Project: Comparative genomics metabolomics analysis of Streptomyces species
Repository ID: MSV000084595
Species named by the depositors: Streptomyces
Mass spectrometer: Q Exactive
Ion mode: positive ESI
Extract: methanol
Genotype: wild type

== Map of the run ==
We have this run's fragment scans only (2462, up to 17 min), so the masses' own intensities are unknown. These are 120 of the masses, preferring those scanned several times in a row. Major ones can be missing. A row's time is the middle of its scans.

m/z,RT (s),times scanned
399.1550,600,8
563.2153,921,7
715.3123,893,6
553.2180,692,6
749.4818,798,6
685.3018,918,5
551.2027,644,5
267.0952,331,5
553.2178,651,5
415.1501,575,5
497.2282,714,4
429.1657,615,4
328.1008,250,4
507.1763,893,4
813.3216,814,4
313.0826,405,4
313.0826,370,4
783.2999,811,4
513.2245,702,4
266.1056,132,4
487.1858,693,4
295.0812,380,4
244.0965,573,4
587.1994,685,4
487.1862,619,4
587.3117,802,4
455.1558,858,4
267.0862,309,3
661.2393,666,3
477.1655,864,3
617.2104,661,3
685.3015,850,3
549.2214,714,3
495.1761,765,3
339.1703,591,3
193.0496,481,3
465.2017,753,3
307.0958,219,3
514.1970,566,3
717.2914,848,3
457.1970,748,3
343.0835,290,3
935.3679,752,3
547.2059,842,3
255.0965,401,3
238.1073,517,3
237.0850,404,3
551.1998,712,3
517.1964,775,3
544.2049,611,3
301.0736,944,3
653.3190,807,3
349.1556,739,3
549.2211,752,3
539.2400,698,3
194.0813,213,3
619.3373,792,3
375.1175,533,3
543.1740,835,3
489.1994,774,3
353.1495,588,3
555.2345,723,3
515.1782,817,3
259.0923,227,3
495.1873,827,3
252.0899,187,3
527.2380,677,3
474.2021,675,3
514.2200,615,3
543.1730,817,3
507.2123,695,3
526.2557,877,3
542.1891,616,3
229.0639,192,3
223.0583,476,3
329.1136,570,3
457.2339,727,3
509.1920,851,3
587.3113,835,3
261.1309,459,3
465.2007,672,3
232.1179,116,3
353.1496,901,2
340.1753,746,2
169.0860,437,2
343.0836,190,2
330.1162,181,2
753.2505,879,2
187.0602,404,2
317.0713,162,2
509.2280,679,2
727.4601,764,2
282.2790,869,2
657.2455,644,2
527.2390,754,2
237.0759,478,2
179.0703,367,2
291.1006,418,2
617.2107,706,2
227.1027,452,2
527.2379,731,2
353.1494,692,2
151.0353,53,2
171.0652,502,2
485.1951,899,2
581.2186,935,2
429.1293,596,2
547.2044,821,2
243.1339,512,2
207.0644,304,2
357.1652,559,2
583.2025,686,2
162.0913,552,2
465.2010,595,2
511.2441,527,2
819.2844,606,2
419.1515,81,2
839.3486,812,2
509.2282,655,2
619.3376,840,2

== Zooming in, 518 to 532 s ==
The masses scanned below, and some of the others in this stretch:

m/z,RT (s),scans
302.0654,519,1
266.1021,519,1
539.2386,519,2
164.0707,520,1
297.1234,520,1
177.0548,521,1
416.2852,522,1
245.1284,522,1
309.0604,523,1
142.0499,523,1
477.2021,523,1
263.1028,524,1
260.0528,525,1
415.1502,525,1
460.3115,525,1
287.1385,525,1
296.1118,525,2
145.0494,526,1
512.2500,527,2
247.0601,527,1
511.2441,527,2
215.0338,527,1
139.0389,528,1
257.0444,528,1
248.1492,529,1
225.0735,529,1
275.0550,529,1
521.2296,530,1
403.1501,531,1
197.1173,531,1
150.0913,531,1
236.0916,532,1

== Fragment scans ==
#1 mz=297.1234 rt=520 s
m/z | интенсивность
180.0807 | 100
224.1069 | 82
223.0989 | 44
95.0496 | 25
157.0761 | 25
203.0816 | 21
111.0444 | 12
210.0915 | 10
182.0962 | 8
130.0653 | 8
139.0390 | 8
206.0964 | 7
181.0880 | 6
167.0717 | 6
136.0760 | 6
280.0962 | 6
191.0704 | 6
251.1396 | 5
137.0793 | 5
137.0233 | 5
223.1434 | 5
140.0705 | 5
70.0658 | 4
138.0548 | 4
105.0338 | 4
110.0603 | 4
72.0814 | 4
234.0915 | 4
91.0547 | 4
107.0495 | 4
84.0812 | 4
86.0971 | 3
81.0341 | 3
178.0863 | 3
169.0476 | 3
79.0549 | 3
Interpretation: Likely formula C17H16N2O3 ([M+H]+, ion C17H17N2O3+). Likely class: Harmala alkaloids.
Structure candidates for C17H16N2O3 [M+H]+, most likely first: 16% Cc1ccc(C2NC(C(=O)O)Cc3c2[nH]c2ccccc32)o1 (in silico); 84% not listed
Annotated peaks: 70.0658 C4H8N+; 95.0496 C6H7O+; 105.0338 C7H5O+ (loss of C10H12N2O2); 110.0603 C6H8NO+ (loss of C11H9NO2); 111.0444 C6H7O2+ (loss of C11H10N2O); 130.0653 C9H8N+ (loss of C8H9NO3); 136.0760 C8H10NO+ (loss of C9H7NO2); 137.0233 C7H5O3+ (loss of C10H12N2); 138.0548 C7H8NO2+ (loss of C10H9NO); 139.0390 C7H7O3+ (loss of C10H10N2); 140.0705 C7H10NO2+ (loss of C10H7NO); 157.0761 C10H9N2+ (loss of C7H8O3); 180.0807 C13H10N+ (loss of C4H7NO3); 182.0962 C13H12N+ (loss of C4H5NO3); 191.0704 C11H11O3+ (loss of C6H6N2); 203.0816 C11H11N2O2+ (loss of C6H6O); 206.0964 C15H12N+ (loss of C2H5NO3); 210.0915 C14H12NO+ (loss of C3H5NO2); 223.0989 C15H13NO+•; 224.1069 C15H14NO+ (loss of C2H3NO2)

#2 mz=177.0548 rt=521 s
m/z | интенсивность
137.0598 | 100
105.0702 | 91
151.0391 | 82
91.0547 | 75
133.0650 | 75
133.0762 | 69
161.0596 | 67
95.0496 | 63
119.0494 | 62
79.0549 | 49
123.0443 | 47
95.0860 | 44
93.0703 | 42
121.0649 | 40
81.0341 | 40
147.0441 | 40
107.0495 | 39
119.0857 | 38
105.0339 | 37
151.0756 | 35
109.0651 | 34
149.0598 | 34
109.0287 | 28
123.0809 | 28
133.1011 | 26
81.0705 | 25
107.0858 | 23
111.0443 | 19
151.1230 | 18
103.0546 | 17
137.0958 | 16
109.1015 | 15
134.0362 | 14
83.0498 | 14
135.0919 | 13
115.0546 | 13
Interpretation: Composition C10H9O3+; not identified further.
Structure candidates for C10H10O4 [M+H-H2O]+, most likely first: 12% Piperonyl acetate, CC(=O)OCc1ccc2c(c1)OCO2; 88% not listed
Annotated peaks: 79.0549 C6H7+ (loss of C4H2O3); 81.0341 C5H5O+ (loss of C5H4O2); 91.0547 C7H7+ (loss of C3H2O3); 93.0703 C7H9+ (loss of C3O3); 95.0496 C6H7O+ (loss of C4H2O2); 103.0546 C8H7+ (loss of C2H2O3); 105.0339 C7H5O+ (loss of C3H4O2); 105.0702 C8H9+ (loss of C2O3); 107.0495 C7H7O+ (loss of C3H2O2); 109.0287 C6H5O2+ (loss of C4H4O); 111.0443 C6H7O2+ (loss of C4H2O); 115.0546 C9H7+ (loss of CH2O3); 119.0494 C8H7O+ (loss of C2H2O2); 121.0649 C8H9O+ (loss of C2O2); 123.0443 C7H7O2+ (loss of C3H2O); 133.0650 C9H9O+ (loss of CO2); 134.0362 C8H6O2+•; 147.0441 C9H7O2+ (loss of CH2O); 149.0598 C9H9O2+ (loss of CO); 151.0391 C8H7O3+ (loss of C2H2)

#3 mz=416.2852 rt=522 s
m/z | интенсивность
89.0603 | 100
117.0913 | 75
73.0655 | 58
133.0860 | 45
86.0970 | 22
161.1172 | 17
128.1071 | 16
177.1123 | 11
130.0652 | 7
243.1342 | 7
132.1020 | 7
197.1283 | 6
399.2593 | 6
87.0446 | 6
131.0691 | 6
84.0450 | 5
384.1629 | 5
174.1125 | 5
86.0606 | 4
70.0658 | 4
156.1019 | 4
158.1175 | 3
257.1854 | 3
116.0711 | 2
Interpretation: Composition C18H42NO9+; not identified further. Likely class: Organooxygen compounds.
Annotated peaks: 73.0655 C4H9O+; 87.0446 C4H7O2+; 89.0603 C4H9O2+; 117.0913 C6H13O2+; 133.0860 C6H13O3+; 161.1172 C8H17O3+; 174.1125 C8H16NO3+; 177.1123 C8H17O4+; 399.2593 C18H39O9+ (loss of NH3)

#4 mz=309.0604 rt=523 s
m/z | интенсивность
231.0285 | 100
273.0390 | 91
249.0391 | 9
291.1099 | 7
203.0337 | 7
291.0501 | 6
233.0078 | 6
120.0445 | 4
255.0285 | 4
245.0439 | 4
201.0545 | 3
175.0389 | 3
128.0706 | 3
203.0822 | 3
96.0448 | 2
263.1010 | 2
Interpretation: Likely formula C14H12O8 ([M+H]+, ion C14H13O8+).
Annotated peaks: 203.0337 C11H7O4+ (loss of C3H6O4); 231.0285 C12H7O5+ (loss of C2H6O3); 249.0391 C12H9O6+ (loss of C2H4O2); 273.0390 C14H9O6+ (loss of 2 H2O); 291.0501 C14H11O7+ (loss of H2O)

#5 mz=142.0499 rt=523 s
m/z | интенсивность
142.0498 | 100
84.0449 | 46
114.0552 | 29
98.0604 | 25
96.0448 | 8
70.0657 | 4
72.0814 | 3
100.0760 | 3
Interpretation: Composition C6H8NO3+; not identified further. Possibly formed in the source.
Annotated peaks: 70.0657 C4H8N+ (loss of C2O3); 84.0449 C4H6NO+ (loss of C2H2O2); 96.0448 C5H6NO+ (loss of CH2O2); 98.0604 C5H8NO+ (loss of CO2); 114.0552 C5H8NO2+ (loss of CO); 142.0498 C6H8NO3+ precursor

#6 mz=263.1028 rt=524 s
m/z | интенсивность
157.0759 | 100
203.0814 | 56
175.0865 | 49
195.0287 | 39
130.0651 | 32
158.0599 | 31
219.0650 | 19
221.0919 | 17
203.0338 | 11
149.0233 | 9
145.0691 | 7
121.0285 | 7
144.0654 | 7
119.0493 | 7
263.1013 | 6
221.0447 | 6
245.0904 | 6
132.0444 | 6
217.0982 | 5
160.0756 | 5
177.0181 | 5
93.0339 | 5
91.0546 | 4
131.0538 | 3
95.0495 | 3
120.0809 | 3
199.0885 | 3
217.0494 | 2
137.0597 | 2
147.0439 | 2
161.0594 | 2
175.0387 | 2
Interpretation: Likely formula C13H14N2O4 ([M+H]+, ion C13H15N2O4+).
Annotated peaks: 91.0546 C7H7+ (loss of C6H8N2O4); 93.0339 C6H5O+ (loss of C7H10N2O3); 119.0493 C8H7O+ (loss of C5H8N2O3); 121.0285 C7H5O2+ (loss of C6H10N2O2); 130.0651 C9H8N+ (loss of C4H7NO4); 132.0444 C8H6NO+ (loss of C5H9NO3); 144.0654 C6H10NO3+ (loss of C7H5NO); 149.0233 C8H5O3+ (loss of C5H10N2O); 157.0759 C10H9N2+ (loss of C3H6O4); 158.0599 C10H8NO+ (loss of C3H7NO3); 160.0756 C10H10NO+ (loss of C3H5NO3); 175.0865 C10H11N2O+ (loss of C3H4O3); 177.0181 C9H5O4+ (loss of C4H10N2); 203.0338 C11H7O4+ (loss of C2H8N2); 203.0814 C11H11N2O2+ (loss of C2H4O2); 217.0982 C12H13N2O2+ (loss of CH2O2); 219.0650 C12H11O4+ (loss of CH4N2); 221.0919 C11H13N2O3+ (loss of C2H2O); 263.1013 C13H15N2O4+ precursor

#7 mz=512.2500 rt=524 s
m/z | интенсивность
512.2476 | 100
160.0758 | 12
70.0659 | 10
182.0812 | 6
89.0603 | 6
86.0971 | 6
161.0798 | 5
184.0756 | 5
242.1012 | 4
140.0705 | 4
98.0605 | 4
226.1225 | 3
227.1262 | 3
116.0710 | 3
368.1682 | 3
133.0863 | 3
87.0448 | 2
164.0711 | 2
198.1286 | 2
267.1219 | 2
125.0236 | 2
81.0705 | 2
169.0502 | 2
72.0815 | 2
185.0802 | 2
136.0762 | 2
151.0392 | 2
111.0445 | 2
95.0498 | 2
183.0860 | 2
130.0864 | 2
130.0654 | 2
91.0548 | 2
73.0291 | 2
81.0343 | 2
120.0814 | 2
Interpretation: By mass alone: 169.0502 C8H9O4+, 140.0705 C7H10NO2+, 136.0762 C8H10NO+, 133.0863 C6H13O3+, 130.0864 C6H12NO2+, 130.0654 C9H8N+, 125.0236 C6H5O3+, 120.0814 C8H10N+, 116.0710 C5H10NO2+, 111.0445 C6H7O2+, 98.0605 C5H8NO+, 95.0498 C6H7O+, 91.0548 C7H7+, 89.0603 C4H9O2+, 86.0971 C5H12N+, 81.0705 C6H9+. Commonly read as 136.0762 (tyrosine immonium), 133.0863 (polyethylene glycol unit), 89.0603 (polyethylene glycol unit), though other structures fit.

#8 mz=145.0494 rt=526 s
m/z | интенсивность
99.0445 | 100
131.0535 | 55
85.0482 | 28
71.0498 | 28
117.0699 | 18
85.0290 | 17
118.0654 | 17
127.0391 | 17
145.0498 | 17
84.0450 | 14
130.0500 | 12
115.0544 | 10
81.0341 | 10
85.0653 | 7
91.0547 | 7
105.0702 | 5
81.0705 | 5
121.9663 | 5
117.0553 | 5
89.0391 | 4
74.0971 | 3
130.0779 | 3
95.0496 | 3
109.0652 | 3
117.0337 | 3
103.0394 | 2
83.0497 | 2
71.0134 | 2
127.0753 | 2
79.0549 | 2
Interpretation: Composition C6H9O4+; not identified further.
Annotated peaks: 71.0498 C4H7O+ (loss of C2H2O3); 81.0341 C5H5O+ (loss of CH2O2 + H2O); 85.0290 C4H5O2+ (loss of C2H4O2); 99.0445 C5H7O2+ (loss of CH2O2); 117.0553 C5H9O3+ (loss of CO); 127.0391 C6H7O3+ (loss of H2O); 145.0498 C6H9O4+ precursor

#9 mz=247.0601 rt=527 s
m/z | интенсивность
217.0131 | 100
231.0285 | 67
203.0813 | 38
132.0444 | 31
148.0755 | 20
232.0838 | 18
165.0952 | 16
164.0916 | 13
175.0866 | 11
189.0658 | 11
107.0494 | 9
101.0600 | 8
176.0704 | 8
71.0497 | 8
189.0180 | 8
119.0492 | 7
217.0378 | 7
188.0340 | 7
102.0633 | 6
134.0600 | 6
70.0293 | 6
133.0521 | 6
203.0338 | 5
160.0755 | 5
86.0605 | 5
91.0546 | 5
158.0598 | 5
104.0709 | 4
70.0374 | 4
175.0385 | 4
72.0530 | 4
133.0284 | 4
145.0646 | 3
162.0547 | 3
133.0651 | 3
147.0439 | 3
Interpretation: [M+H]+ of C13H10O5; probably 5,6-dimethoxyfuro[2,3-h]chromen-2-one, COc1c(OC)c2occc2c2oc(=O)ccc12 or a near isomer. Likely class: Coumarins and derivatives.
Annotated peaks: 91.0546 C7H7+ (loss of C6H4O5); 107.0494 C7H7O+ (loss of C6H4O4); 119.0492 C8H7O+ (loss of C5H4O4); 175.0385 C10H7O3+ (loss of C3H4O2); 203.0338 C11H7O4+ (loss of C2H4O); 231.0285 C12H7O5+ (loss of CH4)

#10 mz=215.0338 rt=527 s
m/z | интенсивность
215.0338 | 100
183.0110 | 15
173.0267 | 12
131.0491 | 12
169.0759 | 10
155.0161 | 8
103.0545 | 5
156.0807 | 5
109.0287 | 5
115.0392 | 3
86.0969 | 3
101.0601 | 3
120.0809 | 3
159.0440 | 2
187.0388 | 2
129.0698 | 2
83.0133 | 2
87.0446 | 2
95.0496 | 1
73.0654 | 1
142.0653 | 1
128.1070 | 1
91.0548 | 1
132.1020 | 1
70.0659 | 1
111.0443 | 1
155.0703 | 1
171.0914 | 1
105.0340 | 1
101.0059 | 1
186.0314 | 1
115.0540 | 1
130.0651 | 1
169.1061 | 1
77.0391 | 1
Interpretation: Mass differences fit CO to 187.0388. By mass alone: 109.0287 C6H5O2+, 103.0545 C8H7+, 101.0601 C5H9O2+, 95.0496 C6H7O+, 91.0548 C7H7+, 87.0446 C4H7O2+, 83.0133 C4H3O2+, 73.0654 C4H9O+.

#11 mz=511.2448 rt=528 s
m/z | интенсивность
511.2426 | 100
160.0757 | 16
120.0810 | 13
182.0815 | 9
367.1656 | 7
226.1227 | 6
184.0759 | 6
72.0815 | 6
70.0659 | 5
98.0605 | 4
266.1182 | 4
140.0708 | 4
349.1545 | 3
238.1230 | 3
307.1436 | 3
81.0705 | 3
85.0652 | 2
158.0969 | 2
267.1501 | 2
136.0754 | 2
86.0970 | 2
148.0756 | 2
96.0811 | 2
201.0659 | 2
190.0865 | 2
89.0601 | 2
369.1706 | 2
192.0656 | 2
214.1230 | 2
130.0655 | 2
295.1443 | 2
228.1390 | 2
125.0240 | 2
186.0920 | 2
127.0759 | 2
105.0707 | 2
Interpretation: By mass alone: 160.0757 C10H10NO+, 158.0969 C11H12N+, 148.0756 C9H10NO+, 140.0708 C7H10NO2+, 130.0655 C9H8N+, 127.0759 C7H11O2+, 125.0240 C6H5O3+, 120.0810 C8H10N+, 98.0605 C5H8NO+, 96.0811 C6H10N+, 89.0601 C4H9O2+, 86.0970 C5H12N+, 85.0652 C5H9O+, 81.0705 C6H9+. Commonly read as 120.0810 (phenylalanine immonium), though other structures fit.

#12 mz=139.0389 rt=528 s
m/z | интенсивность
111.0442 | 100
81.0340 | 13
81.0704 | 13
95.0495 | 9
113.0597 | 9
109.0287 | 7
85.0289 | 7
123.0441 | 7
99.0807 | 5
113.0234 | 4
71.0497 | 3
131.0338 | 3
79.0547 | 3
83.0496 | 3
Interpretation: Composition C7H7O3+; not identified further.
Annotated peaks: 81.0340 C5H5O+ (loss of C2H2O2); 85.0289 C4H5O2+ (loss of C3H2O); 95.0495 C6H7O+ (loss of CO2); 109.0287 C6H5O2+ (loss of CH2O); 111.0442 C6H7O2+ (loss of CO); 113.0234 C5H5O3+ (loss of C2H2)

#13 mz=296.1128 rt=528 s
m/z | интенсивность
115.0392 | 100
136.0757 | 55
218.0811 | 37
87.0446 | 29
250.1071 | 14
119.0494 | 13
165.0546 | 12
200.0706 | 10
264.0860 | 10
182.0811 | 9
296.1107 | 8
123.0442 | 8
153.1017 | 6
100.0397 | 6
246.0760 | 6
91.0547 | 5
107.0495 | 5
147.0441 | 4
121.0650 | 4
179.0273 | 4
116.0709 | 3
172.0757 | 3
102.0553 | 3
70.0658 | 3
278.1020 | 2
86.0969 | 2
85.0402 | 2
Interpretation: Likely formula C14H17NO6 ([M+H]+, ion C14H18NO6+). Likely class: Carboxylic acids and derivatives.
Annotated peaks: 87.0446 C4H7O2+; 91.0547 C7H7+; 100.0397 C4H6NO2+ (loss of C10H12O4); 107.0495 C7H7O+ (loss of C7H11NO5); 115.0392 C5H7O3+ (loss of C9H11NO3); 119.0494 C8H7O+ (loss of C6H11NO5); 123.0442 C7H7O2+ (loss of C7H11NO4); 136.0757 C8H10NO+ (loss of C6H8O5); 147.0441 C9H7O2+ (loss of C5H11NO4); 165.0546 C9H9O3+ (loss of C5H9NO3); 182.0811 C9H12NO3+ (loss of C5H6O3); 200.0706 C12H10NO2+; 218.0811 C12H12NO3+ (loss of C2H6O3); 246.0760 C13H12NO4+; 250.1071 C13H16NO4+ (loss of CH2O2); 296.1107 C14H18NO6+ precursor

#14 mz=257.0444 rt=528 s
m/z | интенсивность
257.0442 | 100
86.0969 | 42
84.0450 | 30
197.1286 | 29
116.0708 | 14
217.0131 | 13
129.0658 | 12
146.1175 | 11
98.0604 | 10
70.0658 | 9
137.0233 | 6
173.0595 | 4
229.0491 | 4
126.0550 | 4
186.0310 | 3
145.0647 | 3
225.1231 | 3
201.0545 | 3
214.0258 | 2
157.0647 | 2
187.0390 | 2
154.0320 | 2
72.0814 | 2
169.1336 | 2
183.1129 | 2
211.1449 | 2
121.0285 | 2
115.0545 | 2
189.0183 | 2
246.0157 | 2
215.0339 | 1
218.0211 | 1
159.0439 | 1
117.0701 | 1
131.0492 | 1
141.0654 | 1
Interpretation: By mass alone: 137.0233 C7H5O3+, 129.0658 C5H9N2O2+, 126.0550 C6H8NO2+, 116.0708 C5H10NO2+, 98.0604 C5H8NO+, 84.0450 C4H6NO+. Commonly read as 84.0450 (glutamate or glutamine fragment), though other structures fit.

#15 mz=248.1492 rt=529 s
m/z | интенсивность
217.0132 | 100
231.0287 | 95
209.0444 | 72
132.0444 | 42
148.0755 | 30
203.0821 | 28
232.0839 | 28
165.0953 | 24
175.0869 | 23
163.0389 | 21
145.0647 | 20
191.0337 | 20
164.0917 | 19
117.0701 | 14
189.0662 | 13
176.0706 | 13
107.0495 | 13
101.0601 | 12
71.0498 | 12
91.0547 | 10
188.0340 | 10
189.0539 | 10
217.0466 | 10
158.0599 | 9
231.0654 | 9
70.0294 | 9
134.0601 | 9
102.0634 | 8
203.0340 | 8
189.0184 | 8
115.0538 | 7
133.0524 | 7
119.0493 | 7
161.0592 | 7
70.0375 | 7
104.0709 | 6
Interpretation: By mass alone: 104.0709 C4H10NO2+, 101.0601 C5H9O2+, 71.0498 C4H7O+, 70.0294 C3H4NO+.

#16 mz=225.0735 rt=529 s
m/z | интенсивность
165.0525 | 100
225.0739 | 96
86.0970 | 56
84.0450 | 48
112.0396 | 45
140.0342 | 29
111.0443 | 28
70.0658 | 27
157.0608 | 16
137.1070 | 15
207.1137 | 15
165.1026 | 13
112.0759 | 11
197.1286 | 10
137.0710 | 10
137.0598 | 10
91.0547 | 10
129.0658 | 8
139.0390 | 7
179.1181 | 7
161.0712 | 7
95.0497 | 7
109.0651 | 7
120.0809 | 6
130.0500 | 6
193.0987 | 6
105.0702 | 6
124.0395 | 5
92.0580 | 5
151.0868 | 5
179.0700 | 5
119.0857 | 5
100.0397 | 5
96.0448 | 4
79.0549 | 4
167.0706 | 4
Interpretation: Mass differences fit C2H4O2 to 165.0525. By mass alone: 157.0608 C6H9N2O3+, 151.0868 C8H11N2O+, 130.0500 C5H8NO3+, 129.0658 C5H9N2O2+, 120.0809 C8H10N+, 111.0443 C6H7O2+, 109.0651 C7H9O+, 95.0497 C6H7O+, 84.0450 C4H6NO+. Commonly read as 84.0450 (glutamate or glutamine fragment), though other structures fit.

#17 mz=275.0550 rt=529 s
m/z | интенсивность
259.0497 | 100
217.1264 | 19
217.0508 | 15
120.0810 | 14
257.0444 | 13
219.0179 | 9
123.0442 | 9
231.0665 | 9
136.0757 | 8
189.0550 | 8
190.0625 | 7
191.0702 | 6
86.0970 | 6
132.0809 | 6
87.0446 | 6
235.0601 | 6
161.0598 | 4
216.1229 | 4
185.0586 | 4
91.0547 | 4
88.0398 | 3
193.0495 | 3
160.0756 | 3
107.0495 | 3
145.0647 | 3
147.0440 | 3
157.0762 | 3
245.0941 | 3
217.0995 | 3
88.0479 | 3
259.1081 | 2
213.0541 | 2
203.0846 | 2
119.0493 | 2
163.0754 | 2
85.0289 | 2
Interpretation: Mass differences fit H2O to 257.0444. By mass alone: 123.0442 C7H7O2+, 87.0446 C4H7O2+.

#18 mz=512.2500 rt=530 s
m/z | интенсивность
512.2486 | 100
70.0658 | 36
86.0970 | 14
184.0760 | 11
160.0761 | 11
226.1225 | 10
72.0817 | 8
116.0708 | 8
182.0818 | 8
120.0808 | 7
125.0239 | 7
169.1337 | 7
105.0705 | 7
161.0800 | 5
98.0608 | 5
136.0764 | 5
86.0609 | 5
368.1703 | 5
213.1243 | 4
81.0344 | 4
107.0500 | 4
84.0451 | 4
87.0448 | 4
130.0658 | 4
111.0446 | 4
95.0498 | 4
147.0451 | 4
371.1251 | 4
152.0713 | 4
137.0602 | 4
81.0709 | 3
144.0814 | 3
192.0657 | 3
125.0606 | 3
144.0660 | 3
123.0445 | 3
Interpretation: By mass alone: 169.1337 C9H17N2O+, 152.0713 C8H10NO2+, 144.0814 C10H10N+, 144.0660 C6H10NO3+, 137.0602 C8H9O2+, 136.0764 C8H10NO+, 130.0658 C9H8N+, 125.0239 C6H5O3+, 123.0445 C7H7O2+, 120.0808 C8H10N+, 116.0708 C5H10NO2+, 111.0446 C6H7O2+, 105.0705 C8H9+, 95.0498 C6H7O+, 86.0970 C5H12N+. Commonly read as 120.0808 (phenylalanine immonium), though other structures fit.

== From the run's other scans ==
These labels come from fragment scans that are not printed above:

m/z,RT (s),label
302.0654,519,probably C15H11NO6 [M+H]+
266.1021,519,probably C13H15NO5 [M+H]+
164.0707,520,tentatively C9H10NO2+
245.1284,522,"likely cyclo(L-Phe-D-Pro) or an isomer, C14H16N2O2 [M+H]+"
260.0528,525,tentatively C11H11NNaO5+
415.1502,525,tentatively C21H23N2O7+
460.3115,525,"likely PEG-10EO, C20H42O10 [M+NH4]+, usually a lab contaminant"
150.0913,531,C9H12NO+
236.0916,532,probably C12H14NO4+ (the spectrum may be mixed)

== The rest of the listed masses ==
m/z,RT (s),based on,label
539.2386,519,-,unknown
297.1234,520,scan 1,probably C17H16N2O3 [M+H]+
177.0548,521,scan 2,C10H9O3+
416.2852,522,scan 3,C18H42NO9+
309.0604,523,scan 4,probably C14H12O8 [M+H]+
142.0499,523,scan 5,C6H8NO3+
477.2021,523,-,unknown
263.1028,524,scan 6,probably C13H14N2O4 [M+H]+
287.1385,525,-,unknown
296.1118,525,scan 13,probably C14H17NO6 [M+H]+
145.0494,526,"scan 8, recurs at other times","C6H9O4+ (perhaps background, or a peak's tail)"
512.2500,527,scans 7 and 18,unknown
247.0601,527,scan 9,"likely 5,6-dimethoxyfuro[2,3-h]chromen-2-one or an isomer, C13H10O5 [M+H]+"
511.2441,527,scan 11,unknown
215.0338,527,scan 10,unknown
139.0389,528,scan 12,C7H7O3+
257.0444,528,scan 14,unknown
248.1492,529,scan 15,unknown
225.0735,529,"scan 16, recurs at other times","unknown (perhaps background, or a peak's tail)"
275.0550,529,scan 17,unknown
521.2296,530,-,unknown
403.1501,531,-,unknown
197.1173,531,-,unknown